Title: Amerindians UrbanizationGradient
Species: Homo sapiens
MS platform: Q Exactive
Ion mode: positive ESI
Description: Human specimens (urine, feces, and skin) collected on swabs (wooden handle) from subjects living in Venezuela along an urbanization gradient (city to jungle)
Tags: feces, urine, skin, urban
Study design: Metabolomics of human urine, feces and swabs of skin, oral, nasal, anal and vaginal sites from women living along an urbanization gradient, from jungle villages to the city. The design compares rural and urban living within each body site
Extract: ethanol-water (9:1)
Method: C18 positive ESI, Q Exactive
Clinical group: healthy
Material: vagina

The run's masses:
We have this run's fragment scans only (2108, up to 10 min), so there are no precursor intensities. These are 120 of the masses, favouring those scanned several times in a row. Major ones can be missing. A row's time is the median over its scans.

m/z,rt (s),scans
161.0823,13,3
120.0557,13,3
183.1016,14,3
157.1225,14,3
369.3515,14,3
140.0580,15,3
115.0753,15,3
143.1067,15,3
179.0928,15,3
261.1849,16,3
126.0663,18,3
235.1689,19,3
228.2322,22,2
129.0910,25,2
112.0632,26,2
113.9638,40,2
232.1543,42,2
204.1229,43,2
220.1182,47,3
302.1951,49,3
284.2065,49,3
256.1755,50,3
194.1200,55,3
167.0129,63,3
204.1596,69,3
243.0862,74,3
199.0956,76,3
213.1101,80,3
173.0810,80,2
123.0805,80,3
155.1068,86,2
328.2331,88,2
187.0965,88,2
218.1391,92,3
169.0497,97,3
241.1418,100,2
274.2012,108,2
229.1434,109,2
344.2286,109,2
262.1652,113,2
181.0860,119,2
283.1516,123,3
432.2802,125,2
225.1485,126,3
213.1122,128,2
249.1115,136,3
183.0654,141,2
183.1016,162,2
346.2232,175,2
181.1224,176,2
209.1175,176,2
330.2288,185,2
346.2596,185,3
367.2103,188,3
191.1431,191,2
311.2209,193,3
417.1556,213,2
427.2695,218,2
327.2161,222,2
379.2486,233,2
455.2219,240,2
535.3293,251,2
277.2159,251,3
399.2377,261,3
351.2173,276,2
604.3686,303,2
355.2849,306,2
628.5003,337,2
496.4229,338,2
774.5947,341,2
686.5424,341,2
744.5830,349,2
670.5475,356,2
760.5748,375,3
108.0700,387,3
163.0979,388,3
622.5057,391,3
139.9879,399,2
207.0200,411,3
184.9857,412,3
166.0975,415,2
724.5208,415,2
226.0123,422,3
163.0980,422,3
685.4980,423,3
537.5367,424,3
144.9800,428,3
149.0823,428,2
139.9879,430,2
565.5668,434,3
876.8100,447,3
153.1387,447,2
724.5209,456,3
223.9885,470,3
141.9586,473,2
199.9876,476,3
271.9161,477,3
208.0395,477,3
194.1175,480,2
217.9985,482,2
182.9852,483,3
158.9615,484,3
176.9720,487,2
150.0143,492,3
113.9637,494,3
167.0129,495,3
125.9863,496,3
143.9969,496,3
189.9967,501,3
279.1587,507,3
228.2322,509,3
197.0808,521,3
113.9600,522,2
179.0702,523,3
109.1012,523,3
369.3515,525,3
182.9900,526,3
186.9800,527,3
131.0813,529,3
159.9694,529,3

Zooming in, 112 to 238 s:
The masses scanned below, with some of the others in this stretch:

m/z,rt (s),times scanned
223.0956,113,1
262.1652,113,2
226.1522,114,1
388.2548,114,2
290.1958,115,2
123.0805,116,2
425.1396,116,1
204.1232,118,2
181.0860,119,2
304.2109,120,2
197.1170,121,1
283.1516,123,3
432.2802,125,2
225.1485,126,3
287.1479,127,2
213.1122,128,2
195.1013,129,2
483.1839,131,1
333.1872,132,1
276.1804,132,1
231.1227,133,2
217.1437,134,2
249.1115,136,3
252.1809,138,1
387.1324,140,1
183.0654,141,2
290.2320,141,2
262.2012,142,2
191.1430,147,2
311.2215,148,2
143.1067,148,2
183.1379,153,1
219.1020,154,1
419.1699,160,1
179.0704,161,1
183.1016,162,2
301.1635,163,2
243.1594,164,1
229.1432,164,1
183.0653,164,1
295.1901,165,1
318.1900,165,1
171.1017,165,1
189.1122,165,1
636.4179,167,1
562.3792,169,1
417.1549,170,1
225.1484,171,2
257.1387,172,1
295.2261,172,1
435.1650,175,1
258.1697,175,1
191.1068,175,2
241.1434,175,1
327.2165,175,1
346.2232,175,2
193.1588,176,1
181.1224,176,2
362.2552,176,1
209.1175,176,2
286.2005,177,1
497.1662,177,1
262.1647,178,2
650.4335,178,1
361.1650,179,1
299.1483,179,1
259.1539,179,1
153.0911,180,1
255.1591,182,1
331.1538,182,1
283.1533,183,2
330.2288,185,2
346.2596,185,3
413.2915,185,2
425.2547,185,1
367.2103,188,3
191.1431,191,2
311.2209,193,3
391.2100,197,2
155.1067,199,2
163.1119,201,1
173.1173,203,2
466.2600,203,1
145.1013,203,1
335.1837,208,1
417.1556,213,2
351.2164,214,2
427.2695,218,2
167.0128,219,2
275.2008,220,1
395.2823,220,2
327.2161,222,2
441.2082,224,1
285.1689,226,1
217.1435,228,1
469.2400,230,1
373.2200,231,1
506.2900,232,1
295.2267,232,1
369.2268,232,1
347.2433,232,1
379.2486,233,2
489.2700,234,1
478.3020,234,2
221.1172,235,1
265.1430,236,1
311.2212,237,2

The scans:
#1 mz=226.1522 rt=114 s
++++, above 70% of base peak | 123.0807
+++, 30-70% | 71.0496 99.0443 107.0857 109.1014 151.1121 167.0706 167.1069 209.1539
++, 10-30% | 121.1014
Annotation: Best ion formula, uncertain: C13H21O3+. What was isolated is the M+1 isotope of that ion.

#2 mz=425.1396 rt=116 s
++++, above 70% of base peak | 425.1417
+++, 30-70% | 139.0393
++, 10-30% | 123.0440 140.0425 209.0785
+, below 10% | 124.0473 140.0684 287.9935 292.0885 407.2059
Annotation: Small ions: 139.0393 C7H7O3+.

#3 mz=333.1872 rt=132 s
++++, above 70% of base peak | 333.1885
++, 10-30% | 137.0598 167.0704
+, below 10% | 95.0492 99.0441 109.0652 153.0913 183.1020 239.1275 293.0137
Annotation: Best ion formula, uncertain: C14H30NaO7+. Another ion of the same compound would help confirm this.
Peak assignments:
- 95.0492 C6H7O+
- 99.0441 C5H7O2+
- 109.0652 C7H9O+
- 137.0598 C8H9O2+
- 153.0913 C9H13O2+
- 167.0704 C9H11O3+
- 183.1020 C10H15O3+
- 333.1885 C14H30NaO7+ precursor

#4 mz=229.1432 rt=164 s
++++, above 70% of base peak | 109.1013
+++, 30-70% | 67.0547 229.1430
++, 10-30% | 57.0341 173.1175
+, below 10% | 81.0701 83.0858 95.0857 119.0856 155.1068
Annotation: C12H21O4+; most likely C12H20O4 as [M+H]+. No structure assigned.
Peak assignments:
- 57.0341 C3H5O+
- 67.0547 C5H7+
- 81.0701 C6H9+
- 83.0858 C6H11+
- 95.0857 C7H11+
- 109.1013 C8H13+
- 119.0856 C9H11+
- 155.1068 C9H15O2+ (C3H6O2 lost)
- 173.1175 C9H17O3+ (C3H4O lost)
- 229.1430 C12H21O4+ precursor

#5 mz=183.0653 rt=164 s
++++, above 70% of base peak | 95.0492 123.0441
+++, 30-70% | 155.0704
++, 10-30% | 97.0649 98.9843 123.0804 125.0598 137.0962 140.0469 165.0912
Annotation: C9H11O4+; most likely C9H10O4 as [M+H]+. No structure assigned.
Structure candidates for C9H10O4 [M+H]+, most likely first:
- 0.28 Syringaldehyde, COc1cc(C=O)cc(OC)c1O
- 0.03 5-hydroxy-2,4-dimethoxybenzaldehyde, COc1cc(OC)c(C=O)cc1O
- 0.03 4-hydroxy-2,5-dimethoxybenzaldehyde, COc1cc(C=O)c(OC)cc1O
- 0.66 not listed
Peak assignments:
- 95.0492 C6H7O+ (C3H4O3 lost)
- 97.0649 C6H9O+ (C3H2O3 lost)
- 123.0441 C7H7O2+ (C2H4O2 lost)
- 125.0598 C7H9O2+ (C2H2O2 lost)
- 140.0469 C7H8O3+•
- 155.0704 C8H11O3+ (CO lost)

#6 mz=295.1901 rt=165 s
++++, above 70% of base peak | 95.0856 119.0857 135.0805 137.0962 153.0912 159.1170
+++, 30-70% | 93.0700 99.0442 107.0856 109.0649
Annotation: C17H27O4+; most likely C17H26O4 as [M+H]+. No structure assigned.
Peak assignments:
- 93.0700 C7H9+
- 95.0856 C7H11+
- 99.0442 C5H7O2+
- 107.0856 C8H11+
- 109.0649 C7H9O+
- 119.0857 C9H11+
- 135.0805 C9H11O+
- 137.0962 C9H13O+
- 153.0912 C9H13O2+
- 159.1170 C12H15+

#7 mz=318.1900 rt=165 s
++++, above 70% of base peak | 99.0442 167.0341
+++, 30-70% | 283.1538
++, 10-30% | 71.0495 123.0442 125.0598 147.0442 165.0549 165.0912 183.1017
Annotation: C15H28NO6+; most likely C15H24O6 as [M+NH4]+. No structure assigned.
Peak assignments:
- 71.0495 C4H7O+
- 99.0442 C5H7O2+
- 123.0442 C7H7O2+
- 125.0598 C7H9O2+
- 147.0442 C9H7O2+
- 165.0549 C9H9O3+
- 165.0912 C10H13O2+
- 167.0341 C8H7O4+
- 183.1017 C10H15O3+
- 283.1538 C15H23O5+ (H2O + NH3 lost)

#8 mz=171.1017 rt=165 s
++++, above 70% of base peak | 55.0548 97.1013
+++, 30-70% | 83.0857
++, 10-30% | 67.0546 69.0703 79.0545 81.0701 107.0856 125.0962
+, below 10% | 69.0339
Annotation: Ion formula C9H15O3+; adduct and structure open. Class: Lactones.
Peak assignments:
- 55.0548 C4H7+
- 67.0546 C5H7+
- 69.0339 C4H5O+
- 69.0703 C5H9+
- 79.0545 C6H7+ (C3H8O3 lost)
- 81.0701 C6H9+ (C3H6O3 lost)
- 83.0857 C6H11+ (C3H4O3 lost)
- 97.1013 C7H13+ (C2H2O3 lost)
- 107.0856 C8H11+ (CH2O2 + H2O lost)

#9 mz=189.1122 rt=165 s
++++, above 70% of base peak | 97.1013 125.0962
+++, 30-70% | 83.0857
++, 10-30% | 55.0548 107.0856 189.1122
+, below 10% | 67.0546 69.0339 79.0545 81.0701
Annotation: Ion formula C9H17O4+; adduct and structure open. Class: Fatty Acyls.
Peak assignments:
- 55.0548 C4H7+
- 67.0546 C5H7+
- 69.0339 C4H5O+
- 79.0545 C6H7+
- 81.0701 C6H9+
- 83.0857 C6H11+
- 97.1013 C7H13+ (C2H4O4 lost)
- 107.0856 C8H11+
- 189.1122 C9H17O4+ precursor

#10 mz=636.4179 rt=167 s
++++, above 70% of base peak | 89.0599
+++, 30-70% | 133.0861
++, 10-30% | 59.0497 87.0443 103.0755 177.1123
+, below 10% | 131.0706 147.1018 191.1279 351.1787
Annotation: C28H62NO14+; most likely C28H58O14 as [M+NH4]+. No structure assigned.
Structure candidates for C28H58O14 [M+NH4]+, most likely first:
- 0.19 CCOCCOCCOCCOCCOCCOCCOCCOCCOCCOCCOCCOCCOCCO
- 0.13 OCCOCCOCCOCCOCCOCCOCCCCOCCOCCOCCOCCOCCOCCO (in silico)
- 0.68 not listed
Peak assignments:
- 59.0497 C3H7O+
- 87.0443 C4H7O2+
- 89.0599 C4H9O2+
- 103.0755 C5H11O2+
- 147.1018 C7H15O3+
- 177.1123 C8H17O4+

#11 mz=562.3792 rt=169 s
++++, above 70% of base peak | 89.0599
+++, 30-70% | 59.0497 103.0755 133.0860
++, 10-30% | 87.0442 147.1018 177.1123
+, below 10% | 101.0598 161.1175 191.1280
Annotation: C25H56NO12+; most likely C25H52O12 as [M+NH4]+. No structure assigned. Class: Organooxygen compounds.
Structure candidates for C25H52O12 [M+NH4]+, most likely first:
- 0.06 CC(C)OCCOCCOCCOCCOCCOCCOCCOCCOCCOCCOCCO
- 0.05 CCOCCOCCOCCOCCOCCOCCOCCOCCOCCOCCOCCOC
- 0.04 CC(COCCOCCOCCOCCOCCO)OCC(C)OCC(C)OCCOCCOCCO (in silico)
- 0.85 not listed
Peak assignments:
- 59.0497 C3H7O+
- 87.0442 C4H7O2+
- 89.0599 C4H9O2+
- 101.0598 C5H9O2+
- 103.0755 C5H11O2+
- 147.1018 C7H15O3+
- 161.1175 C8H17O3+
- 177.1123 C8H17O4+
- 191.1280 C9H19O4+

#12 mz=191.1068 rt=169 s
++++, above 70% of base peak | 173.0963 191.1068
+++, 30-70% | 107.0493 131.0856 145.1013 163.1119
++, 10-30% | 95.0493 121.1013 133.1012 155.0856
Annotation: Ion formula C12H15O2+; adduct and structure open.
Peak assignments:
- 95.0493 C6H7O+ (C6H8O lost)
- 107.0493 C7H7O+ (C5H8O lost)
- 131.0856 C10H11+ (C2H4O2 lost)
- 145.1013 C11H13+ (CH2O2 lost)
- 155.0856 C12H11+ (2 H2O lost)
- 163.1119 C11H15O+ (CO lost)
- 173.0963 C12H13O+ (H2O lost)
- 191.1068 C12H15O2+ precursor

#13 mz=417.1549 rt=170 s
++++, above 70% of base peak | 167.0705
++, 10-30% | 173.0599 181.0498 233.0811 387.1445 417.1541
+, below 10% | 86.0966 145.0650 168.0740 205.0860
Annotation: Ion formula C22H25O8+; adduct and structure open.
Structure candidates for C22H26O9 [M+H-H2O]+, most likely first:
- 0.34 Ciwujiatone, COc1cc(C(=O)C2COC(c3cc(OC)c(O)c(OC)c3)C2CO)cc(OC)c1O
- 0.66 not listed
Peak assignments:
- 145.0650 C10H9O+
- 167.0705 C9H11O3+
- 173.0599 C11H9O2+
- 181.0498 C9H9O4+
- 205.0860 C12H13O3+
- 233.0811 C13H13O4+
- 387.1445 C21H23O7+ (CH2O lost)
- 417.1541 C22H25O8+ precursor

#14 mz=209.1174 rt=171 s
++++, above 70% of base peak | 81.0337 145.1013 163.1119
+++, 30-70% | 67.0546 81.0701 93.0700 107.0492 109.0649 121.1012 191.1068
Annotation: Ion formula C12H17O3+; adduct and structure open.
Peak assignments:
- 67.0546 C5H7+
- 81.0337 C5H5O+
- 81.0701 C6H9+
- 93.0700 C7H9+
- 107.0492 C7H7O+
- 109.0649 C7H9O+
- 145.1013 C11H13+ (CH2O2 + H2O lost)
- 163.1119 C11H15O+ (CH2O2 lost)
- 191.1068 C12H15O2+ (H2O lost)

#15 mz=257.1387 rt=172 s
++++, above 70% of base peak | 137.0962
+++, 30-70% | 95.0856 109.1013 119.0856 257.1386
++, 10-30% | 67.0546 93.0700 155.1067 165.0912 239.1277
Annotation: C13H21O5+; most likely C13H20O5 as [M+H]+. No structure assigned.
Peak assignments:
- 67.0546 C5H7+
- 93.0700 C7H9+
- 95.0856 C7H11+
- 109.1013 C8H13+
- 119.0856 C9H11+
- 137.0962 C9H13O+
- 155.1067 C9H15O2+
- 165.0912 C10H13O2+ (C3H8O3 lost)
- 239.1277 C13H19O4+ (H2O lost)
- 257.1386 C13H21O5+ precursor

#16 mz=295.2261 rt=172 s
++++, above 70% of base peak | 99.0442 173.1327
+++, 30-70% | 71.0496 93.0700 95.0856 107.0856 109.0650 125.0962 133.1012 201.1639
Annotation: C18H31O3+; most likely C18H30O3 as [M+H]+. No structure assigned.
Peak assignments:
- 71.0496 C4H7O+
- 93.0700 C7H9+
- 95.0856 C7H11+
- 99.0442 C5H7O2+
- 107.0856 C8H11+
- 109.0650 C7H9O+
- 201.1639 C15H21+

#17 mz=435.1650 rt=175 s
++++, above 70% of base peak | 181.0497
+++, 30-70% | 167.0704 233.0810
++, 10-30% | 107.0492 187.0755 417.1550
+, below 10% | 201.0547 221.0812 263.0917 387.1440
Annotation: C22H27O9+; most likely C22H26O9 as [M+H]+. No structure assigned.
Structure candidates for C22H26O9 [M+H]+, most likely first:
- 0.45 Ciwujiatone, COc1cc(C(=O)C2COC(c3cc(OC)c(O)c(OC)c3)C2CO)cc(OC)c1O
- 0.03 COc1cc(C2OCC3C2COC3(O)c2cc(OC)c(O)c(OC)c2)cc(OC)c1O (in silico)
- 0.52 not listed
Peak assignments:
- 107.0492 C7H7O+
- 167.0704 C9H11O3+
- 181.0497 C9H9O4+
- 187.0755 C12H11O2+
- 201.0547 C12H9O3+
- 221.0812 C12H13O4+
- 233.0810 C13H13O4+
- 263.0917 C14H15O5+
- 387.1440 C21H23O7+ (CH4O2 lost)
- 417.1550 C22H25O8+ (H2O lost)

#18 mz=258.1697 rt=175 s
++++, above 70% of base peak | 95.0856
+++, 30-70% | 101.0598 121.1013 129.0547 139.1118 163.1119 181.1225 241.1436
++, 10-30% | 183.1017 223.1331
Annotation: Ion formula C13H24NO4+; adduct and structure open.
Peak assignments:
- 95.0856 C7H11+
- 101.0598 C5H9O2+
- 129.0547 C6H9O3+
- 139.1118 C9H15O+
- 163.1119 C11H15O+
- 181.1225 C11H17O2+ (C2H7NO2 lost)
- 183.1017 C10H15O3+ (C3H9NO lost)
- 223.1331 C13H19O3+ (H2O + NH3 lost)
- 241.1436 C13H21O4+ (NH3 lost)

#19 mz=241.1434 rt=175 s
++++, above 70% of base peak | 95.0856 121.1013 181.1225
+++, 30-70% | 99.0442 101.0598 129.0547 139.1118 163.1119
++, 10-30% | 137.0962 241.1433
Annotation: Ion formula C13H21O4+; adduct and structure open.
Peak assignments:
- 95.0856 C7H11+
- 99.0442 C5H7O2+
- 101.0598 C5H9O2+
- 129.0547 C6H9O3+
- 137.0962 C9H13O+
- 139.1118 C9H15O+
- 163.1119 C11H15O+ (C2H6O3 lost)
- 181.1225 C11H17O2+ (C2H4O2 lost)
- 241.1433 C13H21O4+ precursor

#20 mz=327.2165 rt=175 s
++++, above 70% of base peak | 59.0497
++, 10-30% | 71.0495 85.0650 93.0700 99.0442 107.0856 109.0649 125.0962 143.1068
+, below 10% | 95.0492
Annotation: Ion formula C18H31O5+; adduct and structure open.
Peak assignments:
- 59.0497 C3H7O+
- 71.0495 C4H7O+
- 85.0650 C5H9O+
- 93.0700 C7H9+
- 95.0492 C6H7O+
- 99.0442 C5H7O2+
- 107.0856 C8H11+
- 109.0649 C7H9O+
- 143.1068 C8H15O2+

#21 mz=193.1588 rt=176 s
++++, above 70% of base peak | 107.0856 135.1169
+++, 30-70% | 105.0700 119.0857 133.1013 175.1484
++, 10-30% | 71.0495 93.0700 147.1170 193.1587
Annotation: Ion formula C13H21O+; adduct and structure open.
Peak assignments:
- 71.0495 C4H7O+
- 93.0700 C7H9+
- 105.0700 C8H9+ (C5H12O lost)
- 107.0856 C8H11+ (C5H10O lost)
- 119.0857 C9H11+ (C4H10O lost)
- 135.1169 C10H15+ (C3H6O lost)
- 147.1170 C11H15+ (C2H6O lost)
- 175.1484 C13H19+ (H2O lost)
- 193.1587 C13H21O+ precursor

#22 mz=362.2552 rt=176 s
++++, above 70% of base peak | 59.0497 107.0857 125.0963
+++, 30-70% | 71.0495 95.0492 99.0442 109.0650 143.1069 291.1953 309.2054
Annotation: C18H36NO6+; most likely C18H32O6 as [M+NH4]+. No structure assigned.
Structure candidates for C18H32O6 [M+NH4]+, most likely first:
- 0.06 delta14-10-PhytoF, CCC(O)C=CC1OC(C(O)CCCCCCCC(=O)O)CC1O
- 0.05 delta14-9-PhytoF, CCC(O)C=CC(O)C1CC(O)C(CCCCCCCC(=O)O)O1
- 0.04 FA 18:2+4O, CCC(O)C1CC(O)C(C=CC(O)CCCCCCCC(=O)O)O1
- 0.85 not listed
Peak assignments:
- 59.0497 C3H7O+
- 71.0495 C4H7O+
- 95.0492 C6H7O+
- 99.0442 C5H7O2+
- 107.0857 C8H11+
- 109.0650 C7H9O+
- 143.1069 C8H15O2+
- 291.1953 C18H27O3+
- 309.2054 C18H29O4+ (2 H2O + NH3 lost)

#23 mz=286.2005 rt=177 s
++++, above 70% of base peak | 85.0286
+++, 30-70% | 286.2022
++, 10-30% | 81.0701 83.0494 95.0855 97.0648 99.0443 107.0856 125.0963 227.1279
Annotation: Lipid: CAR 8:1 (C15H27NO4, [M+H]+). The chain is known only by its carbons and double bonds.
Peak assignments:
- 81.0701 C6H9+
- 83.0494 C5H7O+
- 85.0286 C4H5O2+
- 95.0855 C7H11+
- 97.0648 C6H9O+
- 99.0443 C5H7O2+
- 107.0856 C8H11+
- 227.1279 C12H19O4+ (C3H9N lost)
- 286.2022 C15H28NO4+ precursor

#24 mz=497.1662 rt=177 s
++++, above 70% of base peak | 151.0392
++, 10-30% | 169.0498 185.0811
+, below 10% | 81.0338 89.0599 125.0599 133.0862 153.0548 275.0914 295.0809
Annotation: Ion formula C23H29O12+; adduct and structure open.
Peak assignments:
- 89.0599 C4H9O2+
- 125.0599 C7H9O2+
- 151.0392 C8H7O3+
- 153.0548 C8H9O3+
- 169.0498 C8H9O4+
- 185.0811 C9H13O4+
- 295.0809 C14H15O7+

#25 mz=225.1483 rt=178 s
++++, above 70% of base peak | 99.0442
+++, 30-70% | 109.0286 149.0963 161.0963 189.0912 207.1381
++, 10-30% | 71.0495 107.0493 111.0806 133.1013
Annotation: Ion formula C13H21O3+; adduct and structure open.
Peak assignments:
- 71.0495 C4H7O+
- 99.0442 C5H7O2+
- 107.0493 C7H7O+
- 109.0286 C6H5O2+
- 111.0806 C7H11O+
- 149.0963 C10H13O+ (C3H8O2 lost)
- 161.0963 C11H13O+
- 207.1381 C13H19O2+ (H2O lost)

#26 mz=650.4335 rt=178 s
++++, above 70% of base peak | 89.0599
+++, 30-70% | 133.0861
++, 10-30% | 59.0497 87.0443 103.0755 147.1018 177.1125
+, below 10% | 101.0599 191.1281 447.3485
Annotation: C29H64NO14+; most likely C29H60O14 as [M+NH4]+. No structure assigned.
Peak assignments:
- 59.0497 C3H7O+
- 87.0443 C4H7O2+
- 89.0599 C4H9O2+
- 101.0599 C5H9O2+
- 103.0755 C5H11O2+
- 147.1018 C7H15O3+
- 177.1125 C8H17O4+
- 191.1281 C9H19O4+

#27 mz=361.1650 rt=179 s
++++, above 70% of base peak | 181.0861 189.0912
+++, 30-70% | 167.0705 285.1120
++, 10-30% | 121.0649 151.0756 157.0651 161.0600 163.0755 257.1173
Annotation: Ion formula C20H25O6+; adduct and structure open.
Peak assignments:
- 121.0649 C8H9O+
- 151.0756 C9H11O2+
- 157.0651 C11H9O+
- 161.0600 C10H9O2+
- 163.0755 C10H11O2+
- 167.0705 C9H11O3+
- 181.0861 C10H13O3+
- 189.0912 C12H13O2+
- 257.1173 C16H17O3+
- 285.1120 C17H17O4+ (C3H8O2 lost)

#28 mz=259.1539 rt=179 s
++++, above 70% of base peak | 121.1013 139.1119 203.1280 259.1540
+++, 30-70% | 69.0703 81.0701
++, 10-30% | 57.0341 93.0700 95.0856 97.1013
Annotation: Best ion formula, uncertain: C13H23O5+.
Peak assignments:
- 57.0341 C3H5O+
- 69.0703 C5H9+
- 81.0701 C6H9+
- 93.0700 C7H9+
- 95.0856 C7H11+
- 97.1013 C7H13+
- 139.1119 C9H15O+
- 203.1280 C10H19O4+ (C3H4O lost)
- 259.1540 C13H23O5+ precursor

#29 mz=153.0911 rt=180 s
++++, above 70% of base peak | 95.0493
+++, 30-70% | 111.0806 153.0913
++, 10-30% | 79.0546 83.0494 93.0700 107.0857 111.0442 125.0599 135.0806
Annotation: Ion formula C9H13O2+; adduct and structure open.
Peak assignments:
- 79.0546 C6H7+ (C3H6O2 lost)
- 83.0494 C5H7O+ (C4H6O lost)
- 93.0700 C7H9+ (C2H4O2 lost)
- 95.0493 C6H7O+ (C3H6O lost)
- 107.0857 C8H11+ (CH2O2 lost)
- 111.0442 C6H7O2+ (C3H6 lost)
- 111.0806 C7H11O+ (C2H2O lost)
- 125.0599 C7H9O2+ (C2H4 lost)
- 135.0806 C9H11O+ (H2O lost)
- 153.0913 C9H13O2+ precursor

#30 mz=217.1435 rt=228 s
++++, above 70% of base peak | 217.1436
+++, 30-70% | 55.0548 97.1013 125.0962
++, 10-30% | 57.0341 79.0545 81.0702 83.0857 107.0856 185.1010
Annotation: Ion formula C11H21O4+; adduct and structure open.
Peak assignments:
- 55.0548 C4H7+
- 57.0341 C3H5O+
- 79.0545 C6H7+
- 81.0702 C6H9+
- 83.0857 C6H11+
- 97.1013 C7H13+
- 107.0856 C8H11+
- 217.1436 C11H21O4+ precursor

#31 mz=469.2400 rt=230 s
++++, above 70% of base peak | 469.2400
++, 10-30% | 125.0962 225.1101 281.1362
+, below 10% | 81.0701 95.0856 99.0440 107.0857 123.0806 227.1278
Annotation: C22H38NaO9+; most likely C22H38O9 as [M+Na]+. No structure assigned.
Peak assignments:
- 81.0701 C6H9+
- 95.0856 C7H11+
- 99.0440 C5H7O2+
- 107.0857 C8H11+
- 225.1101 C10H18NaO4+
- 227.1278 C12H19O4+
- 281.1362 C13H22NaO5+
- 469.2400 C22H38NaO9+ precursor

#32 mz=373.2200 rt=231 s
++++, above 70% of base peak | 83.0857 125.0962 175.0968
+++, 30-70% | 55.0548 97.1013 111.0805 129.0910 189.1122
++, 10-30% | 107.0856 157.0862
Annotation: Best ion formula, uncertain: C19H33O7+.
Peak assignments:
- 55.0548 C4H7+
- 83.0857 C6H11+
- 97.1013 C7H13+
- 107.0856 C8H11+
- 111.0805 C7H11O+
- 129.0910 C7H13O2+
- 157.0862 C8H13O3+
- 175.0968 C8H15O4+
- 189.1122 C9H17O4+

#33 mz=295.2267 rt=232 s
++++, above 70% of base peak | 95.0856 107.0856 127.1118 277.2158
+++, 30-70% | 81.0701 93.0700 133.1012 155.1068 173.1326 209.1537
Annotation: Ion formula C18H31O3+; adduct and structure open.
Peak assignments:
- 81.0701 C6H9+
- 93.0700 C7H9+
- 95.0856 C7H11+
- 107.0856 C8H11+
- 127.1118 C8H15O+
- 155.1068 C9H15O2+
- 209.1537 C13H21O2+ (C5H10O lost)
- 277.2158 C18H29O2+ (H2O lost)

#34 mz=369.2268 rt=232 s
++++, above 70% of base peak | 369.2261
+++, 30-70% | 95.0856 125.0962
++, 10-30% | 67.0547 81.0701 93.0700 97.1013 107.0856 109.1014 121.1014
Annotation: Ion formula C20H33O6+; adduct and structure open. Another ion of the same compound would help confirm this.
Peak assignments:
- 67.0547 C5H7+
- 81.0701 C6H9+
- 93.0700 C7H9+
- 95.0856 C7H11+
- 97.1013 C7H13+
- 107.0856 C8H11+
- 109.1014 C8H13+
- 369.2261 C20H33O6+ precursor

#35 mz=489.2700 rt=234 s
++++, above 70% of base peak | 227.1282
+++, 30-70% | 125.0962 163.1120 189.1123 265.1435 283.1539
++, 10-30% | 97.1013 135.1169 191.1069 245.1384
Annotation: Ion formula C24H41O10+; adduct and structure open.
Peak assignments:
- 97.1013 C7H13+
- 135.1169 C10H15+
- 163.1120 C11H15O+
- 189.1123 C9H17O4+
- 191.1069 C12H15O2+
- 227.1282 C12H19O4+
- 245.1384 C12H21O5+
- 265.1435 C15H21O4+
- 283.1539 C15H23O5+

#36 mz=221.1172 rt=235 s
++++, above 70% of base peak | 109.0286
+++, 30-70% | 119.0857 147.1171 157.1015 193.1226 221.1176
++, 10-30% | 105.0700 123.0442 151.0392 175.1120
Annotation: Ion formula C13H17O3+; adduct and structure open.
Structure candidates for C13H18O4 [M+H-H2O]+, most likely first:
- 0.37 8-(5-formylfuran-2-yl)octanoic acid, O=Cc1ccc(CCCCCCCC(=O)O)o1
- 0.63 not listed
Peak assignments:
- 105.0700 C8H9+
- 109.0286 C6H5O2+
- 119.0857 C9H11+
- 123.0442 C7H7O2+ (C6H10O lost)
- 147.1171 C11H15+ (C2H2O3 lost)
- 151.0392 C8H7O3+ (C5H10 lost)
- 157.1015 C12H13+ (CH2O2 + H2O lost)
- 175.1120 C12H15O+ (CH2O2 lost)
- 193.1226 C12H17O2+ (CO lost)
- 221.1176 C13H17O3+ precursor

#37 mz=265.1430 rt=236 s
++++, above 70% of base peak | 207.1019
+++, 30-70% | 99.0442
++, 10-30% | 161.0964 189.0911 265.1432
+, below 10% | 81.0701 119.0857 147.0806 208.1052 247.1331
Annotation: Ion formula C15H21O4+; adduct and structure open.
Peak assignments:
- 81.0701 C6H9+
- 99.0442 C5H7O2+
- 119.0857 C9H11+
- 147.0806 C10H11O+
- 161.0964 C11H13O+
- 189.0911 C12H13O2+ (C3H8O2 lost)
- 207.1019 C12H15O3+ (C3H6O lost)
- 247.1331 C15H19O3+ (H2O lost)
- 265.1432 C15H21O4+ precursor

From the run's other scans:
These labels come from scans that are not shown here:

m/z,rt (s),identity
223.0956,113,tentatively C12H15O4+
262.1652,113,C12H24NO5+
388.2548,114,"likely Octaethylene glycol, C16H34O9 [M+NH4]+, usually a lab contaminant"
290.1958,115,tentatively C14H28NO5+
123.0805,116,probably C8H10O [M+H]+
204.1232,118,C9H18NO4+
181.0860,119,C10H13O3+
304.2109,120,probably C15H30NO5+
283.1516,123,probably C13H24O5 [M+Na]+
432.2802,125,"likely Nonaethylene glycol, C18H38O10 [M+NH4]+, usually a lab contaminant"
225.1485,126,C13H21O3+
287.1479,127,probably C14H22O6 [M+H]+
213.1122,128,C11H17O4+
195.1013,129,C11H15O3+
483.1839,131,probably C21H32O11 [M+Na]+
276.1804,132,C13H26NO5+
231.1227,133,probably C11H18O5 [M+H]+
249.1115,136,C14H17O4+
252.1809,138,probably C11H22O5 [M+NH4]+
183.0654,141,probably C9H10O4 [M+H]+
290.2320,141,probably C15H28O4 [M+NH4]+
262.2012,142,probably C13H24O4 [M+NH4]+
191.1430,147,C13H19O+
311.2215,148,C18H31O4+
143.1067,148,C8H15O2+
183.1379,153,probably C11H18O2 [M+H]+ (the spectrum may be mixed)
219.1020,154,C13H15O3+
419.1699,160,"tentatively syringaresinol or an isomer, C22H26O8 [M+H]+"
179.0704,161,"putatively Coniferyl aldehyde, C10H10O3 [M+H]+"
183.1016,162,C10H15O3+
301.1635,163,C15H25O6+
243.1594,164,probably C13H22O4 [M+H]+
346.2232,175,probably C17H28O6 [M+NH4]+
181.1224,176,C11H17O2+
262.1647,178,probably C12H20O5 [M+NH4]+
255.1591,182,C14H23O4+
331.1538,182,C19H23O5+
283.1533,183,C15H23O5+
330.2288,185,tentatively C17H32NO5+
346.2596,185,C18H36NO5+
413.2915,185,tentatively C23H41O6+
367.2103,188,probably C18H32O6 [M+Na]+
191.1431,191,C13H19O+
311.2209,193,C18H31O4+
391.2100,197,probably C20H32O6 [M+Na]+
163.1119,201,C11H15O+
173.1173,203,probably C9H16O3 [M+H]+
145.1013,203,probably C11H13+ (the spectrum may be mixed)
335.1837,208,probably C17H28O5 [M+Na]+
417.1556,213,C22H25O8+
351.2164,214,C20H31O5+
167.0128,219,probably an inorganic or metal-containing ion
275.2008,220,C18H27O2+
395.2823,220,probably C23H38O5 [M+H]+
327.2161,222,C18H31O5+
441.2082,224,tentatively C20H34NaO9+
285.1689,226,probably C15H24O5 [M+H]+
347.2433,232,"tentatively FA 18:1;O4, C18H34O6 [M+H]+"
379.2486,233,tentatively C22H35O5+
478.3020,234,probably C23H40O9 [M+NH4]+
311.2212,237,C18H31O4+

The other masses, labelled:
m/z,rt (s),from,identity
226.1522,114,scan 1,perhaps an isotope peak of C13H21O3+
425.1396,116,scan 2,no label
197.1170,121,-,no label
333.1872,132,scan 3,tentatively C14H30NaO7+
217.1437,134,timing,probably [M+H-H2O]+ of the molecule that gives 252.1809 (C11H22O5)
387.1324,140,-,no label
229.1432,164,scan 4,probably C12H20O4 [M+H]+
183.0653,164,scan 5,probably C9H10O4 [M+H]+
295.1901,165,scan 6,probably C17H26O4 [M+H]+
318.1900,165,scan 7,probably C15H24O6 [M+NH4]+
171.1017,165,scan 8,C9H15O3+
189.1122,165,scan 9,C9H17O4+
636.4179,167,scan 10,probably C28H58O14 [M+NH4]+
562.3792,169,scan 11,probably C25H52O12 [M+NH4]+
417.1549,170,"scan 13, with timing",probably [M+H-H2O]+ of the molecule that gives 435.1650 (C22H26O9)
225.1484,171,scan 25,C13H21O3+
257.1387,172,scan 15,probably C13H20O5 [M+H]+
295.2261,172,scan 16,probably C18H30O3 [M+H]+
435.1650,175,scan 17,probably C22H26O9 [M+H]+
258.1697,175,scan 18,C13H24NO4+
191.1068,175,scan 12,C12H15O2+
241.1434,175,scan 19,C13H21O4+
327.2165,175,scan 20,C18H31O5+
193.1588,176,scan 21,C13H21O+
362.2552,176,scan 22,probably C18H32O6 [M+NH4]+
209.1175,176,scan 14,C12H17O3+
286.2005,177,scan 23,"CAR 8:1, C15H27NO4 [M+H]+"
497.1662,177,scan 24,C23H29O12+
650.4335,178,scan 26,probably C29H60O14 [M+NH4]+
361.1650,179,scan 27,C20H25O6+
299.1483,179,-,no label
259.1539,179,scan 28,tentatively C13H23O5+
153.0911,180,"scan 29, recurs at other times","C9H13O2+ (perhaps background, or a peak's tail)"
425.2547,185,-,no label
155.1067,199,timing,probably [M+H-H2O]+ of the molecule that gives 173.1173 (C9H16O3)
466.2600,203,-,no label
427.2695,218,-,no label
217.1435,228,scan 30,C11H21O4+
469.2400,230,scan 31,probably C22H38O9 [M+Na]+
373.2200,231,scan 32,tentatively C19H33O7+
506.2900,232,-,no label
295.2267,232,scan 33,C18H31O3+
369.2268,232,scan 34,probably C20H33O6+
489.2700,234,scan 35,C24H41O10+
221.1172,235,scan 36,C13H17O3+
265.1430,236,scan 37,C15H21O4+

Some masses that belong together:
- At 138 s, 2 masses probably come from one molecule, C11H22O5: 252.1809 [M+NH4]+ and 217.1437 [M+H-H2O]+.
- At 175 s, 2 masses probably come from one molecule, C22H26O9: 435.1650 [M+H]+ and 417.1549 [M+H-H2O]+.
- At 203 s, 2 masses probably come from one molecule, C9H16O3: 173.1173 [M+H]+ and 155.1067 [M+H-H2O]+.